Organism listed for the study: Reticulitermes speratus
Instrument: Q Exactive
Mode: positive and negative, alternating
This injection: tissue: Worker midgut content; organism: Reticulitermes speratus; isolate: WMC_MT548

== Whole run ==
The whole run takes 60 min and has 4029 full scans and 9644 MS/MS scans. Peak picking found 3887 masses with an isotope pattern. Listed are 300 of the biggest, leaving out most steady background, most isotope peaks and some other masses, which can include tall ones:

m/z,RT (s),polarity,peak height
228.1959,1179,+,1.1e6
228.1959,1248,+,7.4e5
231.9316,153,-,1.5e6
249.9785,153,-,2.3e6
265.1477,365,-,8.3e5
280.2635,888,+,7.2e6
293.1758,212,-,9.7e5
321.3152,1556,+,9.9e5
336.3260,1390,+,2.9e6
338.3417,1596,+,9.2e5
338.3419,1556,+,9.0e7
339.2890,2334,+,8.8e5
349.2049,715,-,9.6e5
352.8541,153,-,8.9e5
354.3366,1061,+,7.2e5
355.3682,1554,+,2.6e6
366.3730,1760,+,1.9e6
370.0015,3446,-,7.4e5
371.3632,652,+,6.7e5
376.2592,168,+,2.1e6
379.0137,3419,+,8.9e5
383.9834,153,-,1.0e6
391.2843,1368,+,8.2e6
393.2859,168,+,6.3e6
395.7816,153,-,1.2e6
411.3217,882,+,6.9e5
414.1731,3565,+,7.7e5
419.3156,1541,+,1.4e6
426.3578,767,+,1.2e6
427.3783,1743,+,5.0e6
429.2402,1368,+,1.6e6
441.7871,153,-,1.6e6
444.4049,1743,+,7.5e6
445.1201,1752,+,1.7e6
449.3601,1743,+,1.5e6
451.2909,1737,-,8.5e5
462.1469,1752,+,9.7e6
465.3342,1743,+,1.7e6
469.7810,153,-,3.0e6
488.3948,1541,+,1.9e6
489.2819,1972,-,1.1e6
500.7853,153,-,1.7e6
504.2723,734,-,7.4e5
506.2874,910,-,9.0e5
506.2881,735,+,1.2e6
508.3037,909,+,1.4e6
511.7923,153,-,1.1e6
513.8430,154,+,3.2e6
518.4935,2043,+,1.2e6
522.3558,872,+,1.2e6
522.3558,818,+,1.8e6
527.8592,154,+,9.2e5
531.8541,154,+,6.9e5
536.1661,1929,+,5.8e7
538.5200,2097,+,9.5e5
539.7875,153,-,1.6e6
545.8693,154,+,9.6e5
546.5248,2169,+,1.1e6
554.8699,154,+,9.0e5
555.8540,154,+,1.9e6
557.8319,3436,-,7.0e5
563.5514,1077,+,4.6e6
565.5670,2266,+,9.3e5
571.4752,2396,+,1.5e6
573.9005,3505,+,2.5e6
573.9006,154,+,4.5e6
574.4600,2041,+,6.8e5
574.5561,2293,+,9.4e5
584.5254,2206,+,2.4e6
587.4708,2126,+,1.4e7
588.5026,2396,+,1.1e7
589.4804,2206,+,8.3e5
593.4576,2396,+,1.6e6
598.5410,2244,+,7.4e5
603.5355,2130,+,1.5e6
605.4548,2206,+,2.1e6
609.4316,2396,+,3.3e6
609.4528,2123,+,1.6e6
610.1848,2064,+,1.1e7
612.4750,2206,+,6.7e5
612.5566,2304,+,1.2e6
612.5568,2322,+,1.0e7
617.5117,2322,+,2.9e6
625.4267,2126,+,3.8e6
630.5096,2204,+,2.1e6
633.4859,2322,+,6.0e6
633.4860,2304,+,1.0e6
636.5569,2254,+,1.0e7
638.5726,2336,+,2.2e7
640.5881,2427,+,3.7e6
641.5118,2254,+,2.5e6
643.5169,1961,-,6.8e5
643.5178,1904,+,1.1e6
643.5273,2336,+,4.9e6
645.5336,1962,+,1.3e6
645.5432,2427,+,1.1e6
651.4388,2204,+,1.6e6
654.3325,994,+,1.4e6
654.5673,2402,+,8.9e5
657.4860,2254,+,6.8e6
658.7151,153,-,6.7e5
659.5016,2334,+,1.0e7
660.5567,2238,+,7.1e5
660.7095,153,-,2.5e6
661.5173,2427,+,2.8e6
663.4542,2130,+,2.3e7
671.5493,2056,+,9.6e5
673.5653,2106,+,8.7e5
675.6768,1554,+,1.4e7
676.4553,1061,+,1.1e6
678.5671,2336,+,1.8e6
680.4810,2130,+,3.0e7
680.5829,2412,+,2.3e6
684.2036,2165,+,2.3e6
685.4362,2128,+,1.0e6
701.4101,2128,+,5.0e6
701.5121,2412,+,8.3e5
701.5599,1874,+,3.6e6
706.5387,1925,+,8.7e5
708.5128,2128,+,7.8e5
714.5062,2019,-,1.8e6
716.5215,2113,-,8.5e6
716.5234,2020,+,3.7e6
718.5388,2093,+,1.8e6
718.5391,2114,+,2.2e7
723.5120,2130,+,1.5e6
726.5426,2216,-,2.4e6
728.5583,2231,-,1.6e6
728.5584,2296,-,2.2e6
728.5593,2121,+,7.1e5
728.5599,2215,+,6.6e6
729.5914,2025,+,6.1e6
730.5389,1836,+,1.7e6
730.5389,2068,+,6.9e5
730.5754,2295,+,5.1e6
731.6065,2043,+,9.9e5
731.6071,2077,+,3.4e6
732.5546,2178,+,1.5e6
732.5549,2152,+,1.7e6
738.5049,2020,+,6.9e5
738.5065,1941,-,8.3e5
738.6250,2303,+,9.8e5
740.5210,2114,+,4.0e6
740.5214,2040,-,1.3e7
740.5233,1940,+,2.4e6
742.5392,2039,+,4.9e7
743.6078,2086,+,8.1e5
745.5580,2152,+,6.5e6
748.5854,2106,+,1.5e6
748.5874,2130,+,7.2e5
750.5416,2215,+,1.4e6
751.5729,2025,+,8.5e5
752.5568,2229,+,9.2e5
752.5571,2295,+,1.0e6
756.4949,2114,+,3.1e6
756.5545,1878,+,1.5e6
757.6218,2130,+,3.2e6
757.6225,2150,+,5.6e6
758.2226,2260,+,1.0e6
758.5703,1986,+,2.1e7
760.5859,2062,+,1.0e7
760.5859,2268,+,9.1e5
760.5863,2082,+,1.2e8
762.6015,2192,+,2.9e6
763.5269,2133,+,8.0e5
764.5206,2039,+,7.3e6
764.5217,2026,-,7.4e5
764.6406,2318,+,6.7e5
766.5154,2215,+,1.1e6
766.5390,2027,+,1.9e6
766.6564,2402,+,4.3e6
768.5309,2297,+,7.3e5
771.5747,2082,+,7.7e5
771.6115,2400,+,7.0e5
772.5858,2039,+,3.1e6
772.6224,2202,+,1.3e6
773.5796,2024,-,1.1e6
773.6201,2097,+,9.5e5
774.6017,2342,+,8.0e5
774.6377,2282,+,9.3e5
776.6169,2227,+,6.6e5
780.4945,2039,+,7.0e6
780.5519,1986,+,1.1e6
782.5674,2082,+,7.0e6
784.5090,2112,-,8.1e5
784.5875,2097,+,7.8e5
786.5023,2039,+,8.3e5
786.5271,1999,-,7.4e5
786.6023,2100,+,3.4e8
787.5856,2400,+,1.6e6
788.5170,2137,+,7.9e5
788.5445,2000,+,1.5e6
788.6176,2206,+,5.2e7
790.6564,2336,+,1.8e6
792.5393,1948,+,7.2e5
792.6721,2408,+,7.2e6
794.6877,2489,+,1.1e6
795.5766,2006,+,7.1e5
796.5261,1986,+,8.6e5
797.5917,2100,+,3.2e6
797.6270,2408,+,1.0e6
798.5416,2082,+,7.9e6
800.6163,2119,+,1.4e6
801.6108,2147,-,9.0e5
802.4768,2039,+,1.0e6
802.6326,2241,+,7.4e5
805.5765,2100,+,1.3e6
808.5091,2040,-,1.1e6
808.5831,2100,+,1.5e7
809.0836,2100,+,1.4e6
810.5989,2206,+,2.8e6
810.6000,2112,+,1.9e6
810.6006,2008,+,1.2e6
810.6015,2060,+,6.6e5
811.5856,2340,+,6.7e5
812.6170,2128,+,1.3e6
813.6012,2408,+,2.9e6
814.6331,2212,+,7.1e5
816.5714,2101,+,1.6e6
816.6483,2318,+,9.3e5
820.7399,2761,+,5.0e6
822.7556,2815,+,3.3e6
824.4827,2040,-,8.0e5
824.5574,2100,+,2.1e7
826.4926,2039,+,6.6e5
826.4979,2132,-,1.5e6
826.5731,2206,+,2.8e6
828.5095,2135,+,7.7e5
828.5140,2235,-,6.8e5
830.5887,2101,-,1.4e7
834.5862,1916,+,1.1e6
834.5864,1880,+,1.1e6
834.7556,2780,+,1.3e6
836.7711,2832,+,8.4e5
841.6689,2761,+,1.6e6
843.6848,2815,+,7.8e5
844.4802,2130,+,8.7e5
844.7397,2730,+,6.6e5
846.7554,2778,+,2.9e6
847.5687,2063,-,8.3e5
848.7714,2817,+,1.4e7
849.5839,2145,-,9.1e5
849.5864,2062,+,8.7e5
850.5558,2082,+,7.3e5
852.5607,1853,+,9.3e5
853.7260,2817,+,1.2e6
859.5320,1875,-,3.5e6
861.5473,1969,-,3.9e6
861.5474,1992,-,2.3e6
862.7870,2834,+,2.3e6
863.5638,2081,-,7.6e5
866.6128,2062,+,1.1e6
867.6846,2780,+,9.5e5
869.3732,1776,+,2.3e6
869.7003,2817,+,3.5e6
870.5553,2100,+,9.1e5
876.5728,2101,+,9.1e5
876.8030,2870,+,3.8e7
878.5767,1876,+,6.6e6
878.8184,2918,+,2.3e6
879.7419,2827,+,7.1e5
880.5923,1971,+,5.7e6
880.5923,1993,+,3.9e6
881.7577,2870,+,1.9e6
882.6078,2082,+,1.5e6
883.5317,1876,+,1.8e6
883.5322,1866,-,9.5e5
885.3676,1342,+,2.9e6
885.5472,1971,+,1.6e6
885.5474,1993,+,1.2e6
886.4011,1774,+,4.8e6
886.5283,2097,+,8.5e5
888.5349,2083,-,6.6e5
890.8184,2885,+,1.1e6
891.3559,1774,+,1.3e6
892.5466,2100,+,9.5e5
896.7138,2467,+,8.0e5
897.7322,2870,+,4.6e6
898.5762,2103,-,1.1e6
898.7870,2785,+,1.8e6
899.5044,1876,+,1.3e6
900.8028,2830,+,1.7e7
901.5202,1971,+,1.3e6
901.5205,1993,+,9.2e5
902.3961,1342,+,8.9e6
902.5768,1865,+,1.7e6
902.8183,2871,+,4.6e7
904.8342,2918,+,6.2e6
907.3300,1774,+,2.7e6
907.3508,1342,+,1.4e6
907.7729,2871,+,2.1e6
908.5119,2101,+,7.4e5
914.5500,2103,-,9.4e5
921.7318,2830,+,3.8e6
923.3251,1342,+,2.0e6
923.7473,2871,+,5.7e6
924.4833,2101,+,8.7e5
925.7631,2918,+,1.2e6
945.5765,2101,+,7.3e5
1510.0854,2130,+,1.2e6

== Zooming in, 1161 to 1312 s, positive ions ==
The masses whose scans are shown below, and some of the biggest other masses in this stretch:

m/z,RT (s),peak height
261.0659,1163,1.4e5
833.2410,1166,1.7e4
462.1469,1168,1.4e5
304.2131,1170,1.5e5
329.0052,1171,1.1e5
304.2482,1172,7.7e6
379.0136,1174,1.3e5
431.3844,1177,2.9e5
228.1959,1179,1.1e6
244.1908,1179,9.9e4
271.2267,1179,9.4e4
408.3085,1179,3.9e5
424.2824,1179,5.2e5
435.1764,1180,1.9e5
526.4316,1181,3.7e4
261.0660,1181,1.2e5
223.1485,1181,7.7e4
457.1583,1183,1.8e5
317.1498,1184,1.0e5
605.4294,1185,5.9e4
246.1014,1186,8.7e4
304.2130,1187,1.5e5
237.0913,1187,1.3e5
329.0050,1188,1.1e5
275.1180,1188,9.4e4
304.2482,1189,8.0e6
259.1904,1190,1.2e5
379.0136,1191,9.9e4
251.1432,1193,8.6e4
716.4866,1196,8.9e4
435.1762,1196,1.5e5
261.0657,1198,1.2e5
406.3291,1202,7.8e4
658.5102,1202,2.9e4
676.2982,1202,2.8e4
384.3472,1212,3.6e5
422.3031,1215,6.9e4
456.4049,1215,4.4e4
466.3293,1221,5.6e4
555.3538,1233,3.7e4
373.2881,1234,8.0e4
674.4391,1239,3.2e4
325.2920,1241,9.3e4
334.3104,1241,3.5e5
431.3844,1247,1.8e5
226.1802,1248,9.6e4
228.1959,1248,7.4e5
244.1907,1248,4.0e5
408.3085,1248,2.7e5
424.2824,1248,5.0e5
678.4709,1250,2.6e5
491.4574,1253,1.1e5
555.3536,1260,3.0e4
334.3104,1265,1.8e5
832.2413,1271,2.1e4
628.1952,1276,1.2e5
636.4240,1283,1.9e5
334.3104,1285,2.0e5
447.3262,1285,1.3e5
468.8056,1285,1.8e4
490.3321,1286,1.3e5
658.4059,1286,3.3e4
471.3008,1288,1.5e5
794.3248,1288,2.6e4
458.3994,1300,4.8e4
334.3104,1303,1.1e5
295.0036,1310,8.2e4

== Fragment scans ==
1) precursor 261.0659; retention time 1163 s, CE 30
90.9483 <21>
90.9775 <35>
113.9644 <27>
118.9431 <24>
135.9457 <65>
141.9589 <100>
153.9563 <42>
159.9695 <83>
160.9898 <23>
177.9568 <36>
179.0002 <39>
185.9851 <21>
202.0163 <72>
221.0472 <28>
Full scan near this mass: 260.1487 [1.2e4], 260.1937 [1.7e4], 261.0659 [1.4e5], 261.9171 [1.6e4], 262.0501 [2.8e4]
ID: Probably not a sample metabolite as such: iron adduct ion, FeC9H19NO4+.

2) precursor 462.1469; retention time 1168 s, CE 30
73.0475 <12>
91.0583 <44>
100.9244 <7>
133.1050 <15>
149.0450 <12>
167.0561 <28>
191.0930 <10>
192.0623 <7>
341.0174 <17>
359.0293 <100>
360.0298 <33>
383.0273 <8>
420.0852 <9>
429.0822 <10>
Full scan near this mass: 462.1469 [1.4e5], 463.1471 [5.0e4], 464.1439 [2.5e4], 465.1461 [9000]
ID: Reads as siloxane background ion.

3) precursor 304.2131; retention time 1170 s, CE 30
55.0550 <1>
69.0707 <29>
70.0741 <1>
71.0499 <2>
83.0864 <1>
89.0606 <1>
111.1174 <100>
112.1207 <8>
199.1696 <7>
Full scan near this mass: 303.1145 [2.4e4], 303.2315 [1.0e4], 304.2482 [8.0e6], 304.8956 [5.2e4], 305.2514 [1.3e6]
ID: No annotation. The spectrum may be mixed.

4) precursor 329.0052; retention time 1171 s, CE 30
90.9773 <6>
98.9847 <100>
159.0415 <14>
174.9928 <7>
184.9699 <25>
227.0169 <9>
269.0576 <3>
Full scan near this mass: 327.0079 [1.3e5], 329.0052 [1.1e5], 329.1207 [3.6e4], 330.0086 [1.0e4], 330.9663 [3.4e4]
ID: Reads as inorganic or metal-containing ion. This scan alone may not settle the call.

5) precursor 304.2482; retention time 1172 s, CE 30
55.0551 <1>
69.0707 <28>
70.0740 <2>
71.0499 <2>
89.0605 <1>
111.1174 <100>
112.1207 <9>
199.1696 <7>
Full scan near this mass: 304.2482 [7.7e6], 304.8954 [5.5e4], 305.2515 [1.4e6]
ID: Likely 2,2,4-Trimethyl-1,3-pentadienol diisobutyrate, CC(C)C(=O)OCC(C)(C)C(OC(=O)C(C)C)C(C)C (C16H30O4, [M+NH4]+). Likely class: Carboxylic acids and derivatives.
Candidates for C16H30O4 [M+NH4]+, with the chance of each:
2,2,4-Trimethyl-1,3-pentadienol diisobutyrate, CC(C)C(=O)OCC(C)(C)C(OC(=O)C(C)C)C(C)C (0.87)
(3-butanoyloxy-2,2,4-trimethylpentyl) butanoate, CCCC(=O)OCC(C)(C)C(OC(=O)CCC)C(C)C (0.04)
not listed (0.09)
Peak formulas, by exact mass:
199.1696 C12H23O2+
111.1174 C8H15+
69.0707 C5H9+

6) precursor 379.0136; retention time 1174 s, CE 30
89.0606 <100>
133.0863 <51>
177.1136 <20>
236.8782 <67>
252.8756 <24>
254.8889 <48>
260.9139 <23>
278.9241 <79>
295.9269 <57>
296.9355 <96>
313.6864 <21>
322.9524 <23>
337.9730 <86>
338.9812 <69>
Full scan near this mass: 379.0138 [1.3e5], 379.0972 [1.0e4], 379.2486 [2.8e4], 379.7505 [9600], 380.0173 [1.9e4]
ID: Reads as inorganic or metal-containing ion.

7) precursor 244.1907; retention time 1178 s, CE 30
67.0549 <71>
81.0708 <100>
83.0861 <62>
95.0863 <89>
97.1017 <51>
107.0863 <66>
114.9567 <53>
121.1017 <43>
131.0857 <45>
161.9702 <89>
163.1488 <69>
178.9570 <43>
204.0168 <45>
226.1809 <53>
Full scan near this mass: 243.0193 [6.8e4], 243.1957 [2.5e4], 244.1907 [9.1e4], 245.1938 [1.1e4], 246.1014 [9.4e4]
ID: Composition C13H26NO3+; not identified further.
Peak formulas, by exact mass:
226.1809 C13H24NO2+
163.1488 C12H19+
131.0857 C10H11+
121.1017 C9H13+
107.0863 C8H11+
97.1017 C7H13+
95.0863 C7H11+
83.0861 C6H11+
81.0708 C6H9+
67.0549 C5H7+

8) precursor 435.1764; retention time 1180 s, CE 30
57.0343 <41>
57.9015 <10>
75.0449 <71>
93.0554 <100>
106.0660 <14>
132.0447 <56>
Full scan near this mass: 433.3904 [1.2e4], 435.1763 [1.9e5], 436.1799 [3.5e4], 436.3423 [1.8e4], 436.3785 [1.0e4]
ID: Ion formula probably C21H27N2O8+.
Candidates for C21H26N2O8 [M+H]+, with the chance of each:
O=C(Nc1ccc(Cc2ccc(NC(=O)OCC(O)CO)cc2)cc1)OCC(O)CO (in silico) (0.18)
not listed (0.82)
Peak formulas, by exact mass:
132.0447 C8H6NO+
106.0660 C7H8N+
93.0554 C3H9O3+
75.0449 C3H7O2+
57.0343 C3H5O+

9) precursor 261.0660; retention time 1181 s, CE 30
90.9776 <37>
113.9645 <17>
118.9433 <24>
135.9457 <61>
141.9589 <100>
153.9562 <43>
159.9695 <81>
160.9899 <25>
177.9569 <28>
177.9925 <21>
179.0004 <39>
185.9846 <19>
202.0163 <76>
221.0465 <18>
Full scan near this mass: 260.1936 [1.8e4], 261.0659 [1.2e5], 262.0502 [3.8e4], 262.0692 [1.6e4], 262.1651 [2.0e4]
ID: Probably not a sample metabolite as such: iron adduct ion, FeC9H19NO4+.

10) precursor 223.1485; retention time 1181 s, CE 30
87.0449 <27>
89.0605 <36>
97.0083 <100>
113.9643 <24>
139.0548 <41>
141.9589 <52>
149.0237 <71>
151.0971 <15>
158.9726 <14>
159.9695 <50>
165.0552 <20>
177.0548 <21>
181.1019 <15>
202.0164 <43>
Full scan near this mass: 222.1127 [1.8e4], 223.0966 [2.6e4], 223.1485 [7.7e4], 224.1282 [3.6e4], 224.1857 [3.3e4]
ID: Losses from the precursor: C3H6 to 181.1019.

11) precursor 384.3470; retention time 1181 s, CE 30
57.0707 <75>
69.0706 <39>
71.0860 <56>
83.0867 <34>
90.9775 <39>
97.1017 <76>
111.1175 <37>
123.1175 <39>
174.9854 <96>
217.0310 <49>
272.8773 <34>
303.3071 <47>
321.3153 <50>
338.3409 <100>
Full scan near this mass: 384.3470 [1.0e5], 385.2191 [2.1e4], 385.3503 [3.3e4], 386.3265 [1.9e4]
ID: Composition C23H46NO3+; not identified further.
Peak formulas, by exact mass:
321.3153 C22H41O+
123.1175 C9H15+
111.1175 C8H15+
97.1017 C7H13+
83.0867 C6H11+
71.0860 C5H11+
69.0706 C5H9+
57.0707 C4H9+

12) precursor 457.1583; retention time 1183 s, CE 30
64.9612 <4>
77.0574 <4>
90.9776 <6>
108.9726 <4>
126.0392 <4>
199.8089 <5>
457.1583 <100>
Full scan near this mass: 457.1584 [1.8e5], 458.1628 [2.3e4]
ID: Composition C21H26N2NaO8+; not identified further. This ion alone may not settle the call.

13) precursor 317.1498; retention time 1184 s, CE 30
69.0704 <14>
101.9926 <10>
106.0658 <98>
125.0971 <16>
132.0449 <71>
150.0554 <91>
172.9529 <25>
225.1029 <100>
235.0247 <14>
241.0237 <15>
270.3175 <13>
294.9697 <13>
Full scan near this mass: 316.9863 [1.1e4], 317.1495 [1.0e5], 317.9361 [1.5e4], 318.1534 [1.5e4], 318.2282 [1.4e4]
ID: Ion formula probably C17H21N2O4+. This scan alone may not settle the call.
Candidates for C17H20N2O4 [M+H]+, with the chance of each:
Nc1ccc(Cc2ccc(NC(=O)OCC(O)CO)cc2)cc1 (in silico) (0.13)
not listed (0.87)
Peak formulas, by exact mass:
225.1029 C14H13N2O+
150.0554 C8H8NO2+
132.0449 C8H6NO+
125.0971 C8H13O+
106.0658 C7H8N+
69.0704 C5H9+

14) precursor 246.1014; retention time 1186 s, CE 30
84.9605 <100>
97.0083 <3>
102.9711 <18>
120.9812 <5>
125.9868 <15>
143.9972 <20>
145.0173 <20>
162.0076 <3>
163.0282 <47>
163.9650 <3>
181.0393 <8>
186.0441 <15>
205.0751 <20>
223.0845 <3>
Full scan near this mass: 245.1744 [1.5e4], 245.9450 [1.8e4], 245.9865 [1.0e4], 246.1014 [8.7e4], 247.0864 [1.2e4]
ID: Probably not a sample metabolite as such: calcium adduct ion, CaC9H20NO4+.

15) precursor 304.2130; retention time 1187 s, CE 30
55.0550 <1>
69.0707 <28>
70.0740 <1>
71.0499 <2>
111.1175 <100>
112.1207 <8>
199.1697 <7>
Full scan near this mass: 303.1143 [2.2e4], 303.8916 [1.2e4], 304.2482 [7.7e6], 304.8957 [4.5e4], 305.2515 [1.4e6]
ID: Not annotated. The spectrum may be mixed.

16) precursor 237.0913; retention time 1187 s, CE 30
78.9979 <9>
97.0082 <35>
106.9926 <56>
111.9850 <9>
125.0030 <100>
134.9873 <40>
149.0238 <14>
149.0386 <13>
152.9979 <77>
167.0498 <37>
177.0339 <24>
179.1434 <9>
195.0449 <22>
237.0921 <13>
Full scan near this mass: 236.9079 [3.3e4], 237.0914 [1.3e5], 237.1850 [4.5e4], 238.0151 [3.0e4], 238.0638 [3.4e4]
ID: Not annotated. The spectrum may be mixed.

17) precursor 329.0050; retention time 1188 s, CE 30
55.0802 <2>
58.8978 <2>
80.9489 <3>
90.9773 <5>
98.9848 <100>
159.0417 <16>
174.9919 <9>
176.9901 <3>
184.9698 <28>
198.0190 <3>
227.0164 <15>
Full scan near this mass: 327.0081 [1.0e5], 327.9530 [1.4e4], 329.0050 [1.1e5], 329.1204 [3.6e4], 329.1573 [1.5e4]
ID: Reads as inorganic or metal-containing ion. This scan alone may not settle the call.

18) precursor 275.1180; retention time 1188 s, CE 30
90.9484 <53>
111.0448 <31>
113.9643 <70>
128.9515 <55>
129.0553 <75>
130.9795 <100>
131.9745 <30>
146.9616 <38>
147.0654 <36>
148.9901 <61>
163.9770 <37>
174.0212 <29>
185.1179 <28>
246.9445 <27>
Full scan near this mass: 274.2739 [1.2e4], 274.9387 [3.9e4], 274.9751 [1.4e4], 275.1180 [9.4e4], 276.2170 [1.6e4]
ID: Probably not a sample metabolite as such: iron adduct ion, FeC11H25NO3+.

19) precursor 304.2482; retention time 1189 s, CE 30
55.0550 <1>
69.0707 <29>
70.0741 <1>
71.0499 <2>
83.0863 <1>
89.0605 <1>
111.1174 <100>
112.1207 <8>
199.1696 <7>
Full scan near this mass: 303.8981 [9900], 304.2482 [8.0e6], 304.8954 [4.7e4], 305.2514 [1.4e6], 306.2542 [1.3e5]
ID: Likely 2,2,4-Trimethyl-1,3-pentadienol diisobutyrate, CC(C)C(=O)OCC(C)(C)C(OC(=O)C(C)C)C(C)C (C16H30O4, [M+NH4]+). Likely class: Carboxylic acids and derivatives.
Candidates for C16H30O4 [M+NH4]+, with the chance of each:
2,2,4-Trimethyl-1,3-pentadienol diisobutyrate, CC(C)C(=O)OCC(C)(C)C(OC(=O)C(C)C)C(C)C (0.87)
(3-butanoyloxy-2,2,4-trimethylpentyl) butanoate, CCCC(=O)OCC(C)(C)C(OC(=O)CCC)C(C)C (0.04)
not listed (0.09)
Peak formulas, by exact mass:
199.1696 C12H23O2+
111.1174 C8H15+
69.0707 C5H9+

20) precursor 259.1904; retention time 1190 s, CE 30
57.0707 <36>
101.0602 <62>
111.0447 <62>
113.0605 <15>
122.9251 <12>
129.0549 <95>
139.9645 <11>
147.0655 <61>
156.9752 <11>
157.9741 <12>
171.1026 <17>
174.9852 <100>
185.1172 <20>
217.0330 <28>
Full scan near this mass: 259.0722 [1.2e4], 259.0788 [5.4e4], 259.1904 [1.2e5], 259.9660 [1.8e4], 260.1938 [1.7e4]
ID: Tentatively dibutyladipate, CCCCOC(=O)CCCCC(=O)OCCCC (C14H26O4, [M+H]+). Likely class: Fatty Acyls.
Candidates for C14H26O4 [M+H]+, with the chance of each:
dibutyladipate, CCCCOC(=O)CCCCC(=O)OCCCC (0.55)
Diisobutyl adipate, CC(C)COC(=O)CCCCC(=O)OCC(C)C (0.19)
not listed (0.26)
Peak formulas, by exact mass:
185.1172 C10H17O3+
171.1026 C9H15O3+
147.0655 C6H11O4+
129.0549 C6H9O3+
113.0605 C6H9O2+
111.0447 C6H7O2+
101.0602 C5H9O2+
57.0707 C4H9+

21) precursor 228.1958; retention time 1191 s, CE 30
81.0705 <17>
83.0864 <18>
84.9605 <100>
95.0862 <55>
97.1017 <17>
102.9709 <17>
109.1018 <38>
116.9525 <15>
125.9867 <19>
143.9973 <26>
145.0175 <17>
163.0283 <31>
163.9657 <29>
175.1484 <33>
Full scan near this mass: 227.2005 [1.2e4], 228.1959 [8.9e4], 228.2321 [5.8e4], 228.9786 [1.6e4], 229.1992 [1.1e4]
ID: Composition C13H26NO2+; not identified further. Much of the strong signal is not assigned to this ion.

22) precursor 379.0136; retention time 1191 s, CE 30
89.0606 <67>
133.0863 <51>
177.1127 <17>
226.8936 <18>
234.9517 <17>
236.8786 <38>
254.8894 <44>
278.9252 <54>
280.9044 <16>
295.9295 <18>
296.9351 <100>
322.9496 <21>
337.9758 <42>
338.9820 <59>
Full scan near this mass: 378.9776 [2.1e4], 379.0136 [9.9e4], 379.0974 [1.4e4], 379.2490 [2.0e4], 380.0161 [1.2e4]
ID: Reads as inorganic or metal-containing ion.

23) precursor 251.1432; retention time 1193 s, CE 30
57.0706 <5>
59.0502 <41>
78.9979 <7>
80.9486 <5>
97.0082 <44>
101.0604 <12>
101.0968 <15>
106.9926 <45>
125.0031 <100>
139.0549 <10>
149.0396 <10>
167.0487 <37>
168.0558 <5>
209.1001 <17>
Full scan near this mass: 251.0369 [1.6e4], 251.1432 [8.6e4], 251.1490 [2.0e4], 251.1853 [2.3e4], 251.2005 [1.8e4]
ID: No annotation. The spectrum may be mixed.

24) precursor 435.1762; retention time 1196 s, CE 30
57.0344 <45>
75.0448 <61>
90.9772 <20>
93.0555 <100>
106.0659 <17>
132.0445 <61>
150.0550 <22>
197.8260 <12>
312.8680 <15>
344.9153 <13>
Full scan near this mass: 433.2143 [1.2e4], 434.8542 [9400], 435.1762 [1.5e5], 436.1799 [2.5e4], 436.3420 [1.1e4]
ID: Ion formula probably C21H27N2O8+.
Candidates for C21H26N2O8 [M+H]+, with the chance of each:
O=C(Nc1ccc(Cc2ccc(NC(=O)OCC(O)CO)cc2)cc1)OCC(O)CO (in silico) (0.18)
not listed (0.82)
Peak formulas, by exact mass:
150.0550 C8H8NO2+
132.0445 C8H6NO+
106.0659 C7H8N+
93.0555 C3H9O3+
75.0448 C3H7O2+
57.0344 C3H5O+

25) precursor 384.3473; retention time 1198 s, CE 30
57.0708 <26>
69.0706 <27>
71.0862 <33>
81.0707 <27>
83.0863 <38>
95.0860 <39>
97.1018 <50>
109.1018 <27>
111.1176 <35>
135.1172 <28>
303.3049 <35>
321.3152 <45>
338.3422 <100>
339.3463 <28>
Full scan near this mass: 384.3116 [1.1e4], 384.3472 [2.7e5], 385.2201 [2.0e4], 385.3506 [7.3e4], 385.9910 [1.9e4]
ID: Ion C23H46NO3+, likely [M+H]+ of C23H45NO3; structure open.
Peak formulas, by exact mass:
338.3422 C22H44NO+
321.3152 C22H41O+
303.3049 C22H39+
135.1172 C10H15+
111.1176 C8H15+
109.1018 C8H13+
97.1018 C7H13+
95.0860 C7H11+
83.0863 C6H11+
81.0707 C6H9+
71.0862 C5H11+
69.0706 C5H9+
57.0708 C4H9+

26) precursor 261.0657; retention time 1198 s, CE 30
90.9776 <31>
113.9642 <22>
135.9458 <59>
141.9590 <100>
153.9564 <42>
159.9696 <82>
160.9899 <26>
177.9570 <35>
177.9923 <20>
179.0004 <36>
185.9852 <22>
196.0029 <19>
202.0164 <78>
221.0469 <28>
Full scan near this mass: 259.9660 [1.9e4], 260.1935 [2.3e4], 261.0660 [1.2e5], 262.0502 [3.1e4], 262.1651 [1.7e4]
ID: Probably not a sample metabolite as such: iron adduct ion, FeC9H19NO4+.

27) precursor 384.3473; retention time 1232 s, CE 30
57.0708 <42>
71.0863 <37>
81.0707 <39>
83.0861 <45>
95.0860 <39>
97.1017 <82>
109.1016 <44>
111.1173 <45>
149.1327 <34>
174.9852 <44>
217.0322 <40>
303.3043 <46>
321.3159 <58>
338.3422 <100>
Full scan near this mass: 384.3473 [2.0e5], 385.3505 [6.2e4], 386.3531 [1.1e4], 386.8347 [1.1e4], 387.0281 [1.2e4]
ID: Ion C23H46NO3+, likely [M+H]+ of C23H45NO3; structure open.
Candidates for C23H45NO3 [M+H]+, with the chance of each:
23-amino-23-oxotricosanoic acid, NC(=O)CCCCCCCCCCCCCCCCCCCCCC(=O)O (0.14)
not listed (0.86)
Peak formulas, by exact mass:
338.3422 C22H44NO+
321.3159 C22H41O+
149.1327 C11H17+
111.1173 C8H15+
109.1016 C8H13+
97.1017 C7H13+
95.0860 C7H11+
83.0861 C6H11+
81.0707 C6H9+
71.0863 C5H11+
57.0708 C4H9+

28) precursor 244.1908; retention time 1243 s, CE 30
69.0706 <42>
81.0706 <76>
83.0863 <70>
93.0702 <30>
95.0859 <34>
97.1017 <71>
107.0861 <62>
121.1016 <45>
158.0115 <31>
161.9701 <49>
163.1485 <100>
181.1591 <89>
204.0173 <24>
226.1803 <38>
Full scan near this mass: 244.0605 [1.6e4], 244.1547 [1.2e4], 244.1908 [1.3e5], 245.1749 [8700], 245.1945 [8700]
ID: Composition C13H26NO3+; not identified further.
Peak formulas, by exact mass:
226.1803 C13H24NO2+
181.1591 C12H21O+
163.1485 C12H19+
121.1016 C9H13+
107.0861 C8H11+
97.1017 C7H13+
95.0859 C7H11+
93.0702 C7H9+
83.0863 C6H11+
81.0706 C6H9+
69.0706 C5H9+

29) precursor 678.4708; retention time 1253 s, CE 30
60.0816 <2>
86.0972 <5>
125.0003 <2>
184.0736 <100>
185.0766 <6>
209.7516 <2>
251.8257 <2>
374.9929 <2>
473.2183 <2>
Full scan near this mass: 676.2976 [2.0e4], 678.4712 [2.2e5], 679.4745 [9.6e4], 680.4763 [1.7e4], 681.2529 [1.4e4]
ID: Composition C35H69NO9P+; not identified further. Likely class: Glycerophospholipids.
Peak formulas, by exact mass:
184.0736 C5H15NO4P+
86.0972 C5H12N+

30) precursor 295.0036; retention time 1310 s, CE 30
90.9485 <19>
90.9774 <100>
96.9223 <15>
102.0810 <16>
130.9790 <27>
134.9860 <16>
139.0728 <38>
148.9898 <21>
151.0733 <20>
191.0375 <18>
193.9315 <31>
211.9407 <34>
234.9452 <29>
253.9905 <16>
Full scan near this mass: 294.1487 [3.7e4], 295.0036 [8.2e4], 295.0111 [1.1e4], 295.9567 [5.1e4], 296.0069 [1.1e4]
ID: Reads as inorganic or metal-containing ion.

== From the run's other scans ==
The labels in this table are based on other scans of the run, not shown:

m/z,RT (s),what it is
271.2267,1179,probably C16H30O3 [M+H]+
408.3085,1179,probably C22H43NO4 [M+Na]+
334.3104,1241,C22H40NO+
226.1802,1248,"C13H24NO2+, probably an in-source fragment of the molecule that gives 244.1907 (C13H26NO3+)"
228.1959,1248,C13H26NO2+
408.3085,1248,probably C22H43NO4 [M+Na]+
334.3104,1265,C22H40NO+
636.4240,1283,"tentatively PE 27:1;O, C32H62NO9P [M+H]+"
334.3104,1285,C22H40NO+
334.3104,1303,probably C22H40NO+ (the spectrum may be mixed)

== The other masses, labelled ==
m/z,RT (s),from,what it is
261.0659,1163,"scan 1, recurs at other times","probably an iron adduct ion (perhaps background, or a peak's tail)"
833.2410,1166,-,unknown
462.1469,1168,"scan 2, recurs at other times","probably a siloxane background ion (perhaps background, or a peak's tail)"
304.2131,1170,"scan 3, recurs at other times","unknown (perhaps background, or a peak's tail)"
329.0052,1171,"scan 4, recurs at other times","probably an inorganic or metal-containing ion (perhaps background, or a peak's tail)"
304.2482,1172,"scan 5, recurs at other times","likely 2,2,4-Trimethyl-1,3-pentadienol diisobutyrate, C16H30O4 [M+NH4]+, usually a lab contaminant (perhaps background, or a peak's tail)"
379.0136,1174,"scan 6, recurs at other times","probably an inorganic or metal-containing ion (perhaps background, or a peak's tail)"
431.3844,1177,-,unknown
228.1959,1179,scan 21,probably C13H26NO2+ (the spectrum may be mixed)
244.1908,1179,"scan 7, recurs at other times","C13H26NO3+ (perhaps background, or a peak's tail)"
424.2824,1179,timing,probably [M+K]+ of the molecule that gives 408.3085 (C22H43NO4)
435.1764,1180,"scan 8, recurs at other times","tentatively C21H27N2O8+ (perhaps background, or a peak's tail)"
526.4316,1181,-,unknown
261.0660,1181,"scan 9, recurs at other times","probably an iron adduct ion (perhaps background, or a peak's tail)"
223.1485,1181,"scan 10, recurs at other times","unknown (perhaps background, or a peak's tail)"
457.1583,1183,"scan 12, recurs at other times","probably C21H26N2NaO8+ (perhaps background, or a peak's tail)"
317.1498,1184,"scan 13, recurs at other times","tentatively C17H21N2O4+ (perhaps background, or a peak's tail)"
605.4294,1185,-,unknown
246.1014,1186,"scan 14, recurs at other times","probably a calcium adduct ion (perhaps background, or a peak's tail)"
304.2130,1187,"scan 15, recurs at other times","unknown (perhaps background, or a peak's tail)"
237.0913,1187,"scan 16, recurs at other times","unknown (perhaps background, or a peak's tail)"
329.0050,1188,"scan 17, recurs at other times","probably an inorganic or metal-containing ion (perhaps background, or a peak's tail)"
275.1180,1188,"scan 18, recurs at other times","probably an iron adduct ion (perhaps background, or a peak's tail)"
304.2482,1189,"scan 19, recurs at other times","likely 2,2,4-Trimethyl-1,3-pentadienol diisobutyrate, C16H30O4 [M+NH4]+, usually a lab contaminant (perhaps background, or a peak's tail)"
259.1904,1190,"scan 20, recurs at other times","tentatively dibutyladipate, C14H26O4 [M+H]+, usually a lab contaminant (perhaps background, or a peak's tail)"
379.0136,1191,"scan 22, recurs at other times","probably an inorganic or metal-containing ion (perhaps background, or a peak's tail)"
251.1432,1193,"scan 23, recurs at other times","unknown (perhaps background, or a peak's tail)"
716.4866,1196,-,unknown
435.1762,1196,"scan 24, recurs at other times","tentatively C21H27N2O8+ (perhaps background, or a peak's tail)"
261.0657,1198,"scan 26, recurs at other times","probably an iron adduct ion (perhaps background, or a peak's tail)"
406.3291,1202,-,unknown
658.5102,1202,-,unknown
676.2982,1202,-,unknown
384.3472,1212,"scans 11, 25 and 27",probably C23H45NO3 [M+H]+
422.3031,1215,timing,probably [M+K]+ of the molecule that gives 384.3472 (C23H45NO3)
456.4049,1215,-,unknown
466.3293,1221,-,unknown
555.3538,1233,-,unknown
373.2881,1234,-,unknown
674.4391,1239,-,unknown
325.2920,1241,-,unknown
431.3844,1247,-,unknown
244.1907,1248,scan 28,C13H26NO3+
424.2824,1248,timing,probably [M+K]+ of the molecule that gives 408.3085 (C22H43NO4)
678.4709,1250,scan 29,C35H69NO9P+
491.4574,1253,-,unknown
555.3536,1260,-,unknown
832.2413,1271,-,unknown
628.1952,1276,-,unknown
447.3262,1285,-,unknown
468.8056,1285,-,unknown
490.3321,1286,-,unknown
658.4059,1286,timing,probably [M+Na]+ of the molecule that gives 636.4240 (tentatively PE 27:1;O)
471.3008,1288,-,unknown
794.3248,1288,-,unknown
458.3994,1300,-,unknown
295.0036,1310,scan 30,probably an inorganic or metal-containing ion

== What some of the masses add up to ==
- At 1179 s, 2 masses probably come from one molecule, C22H43NO4: 408.3085 [M+Na]+ and 424.2824 [M+K]+.
- At 1212 s, 2 masses probably come from one molecule, C23H45NO3: 384.3472 [M+H]+ and 422.3031 [M+K]+.
- At 1248 s, 2 masses probably come from one molecule, C22H43NO4: 408.3085 [M+Na]+ and 424.2824 [M+K]+.
- At 1283 s, 2 masses probably come from one molecule, tentatively PE 27:1;O (C32H62NO9P): 636.4240 [M+H]+ and 658.4059 [M+Na]+.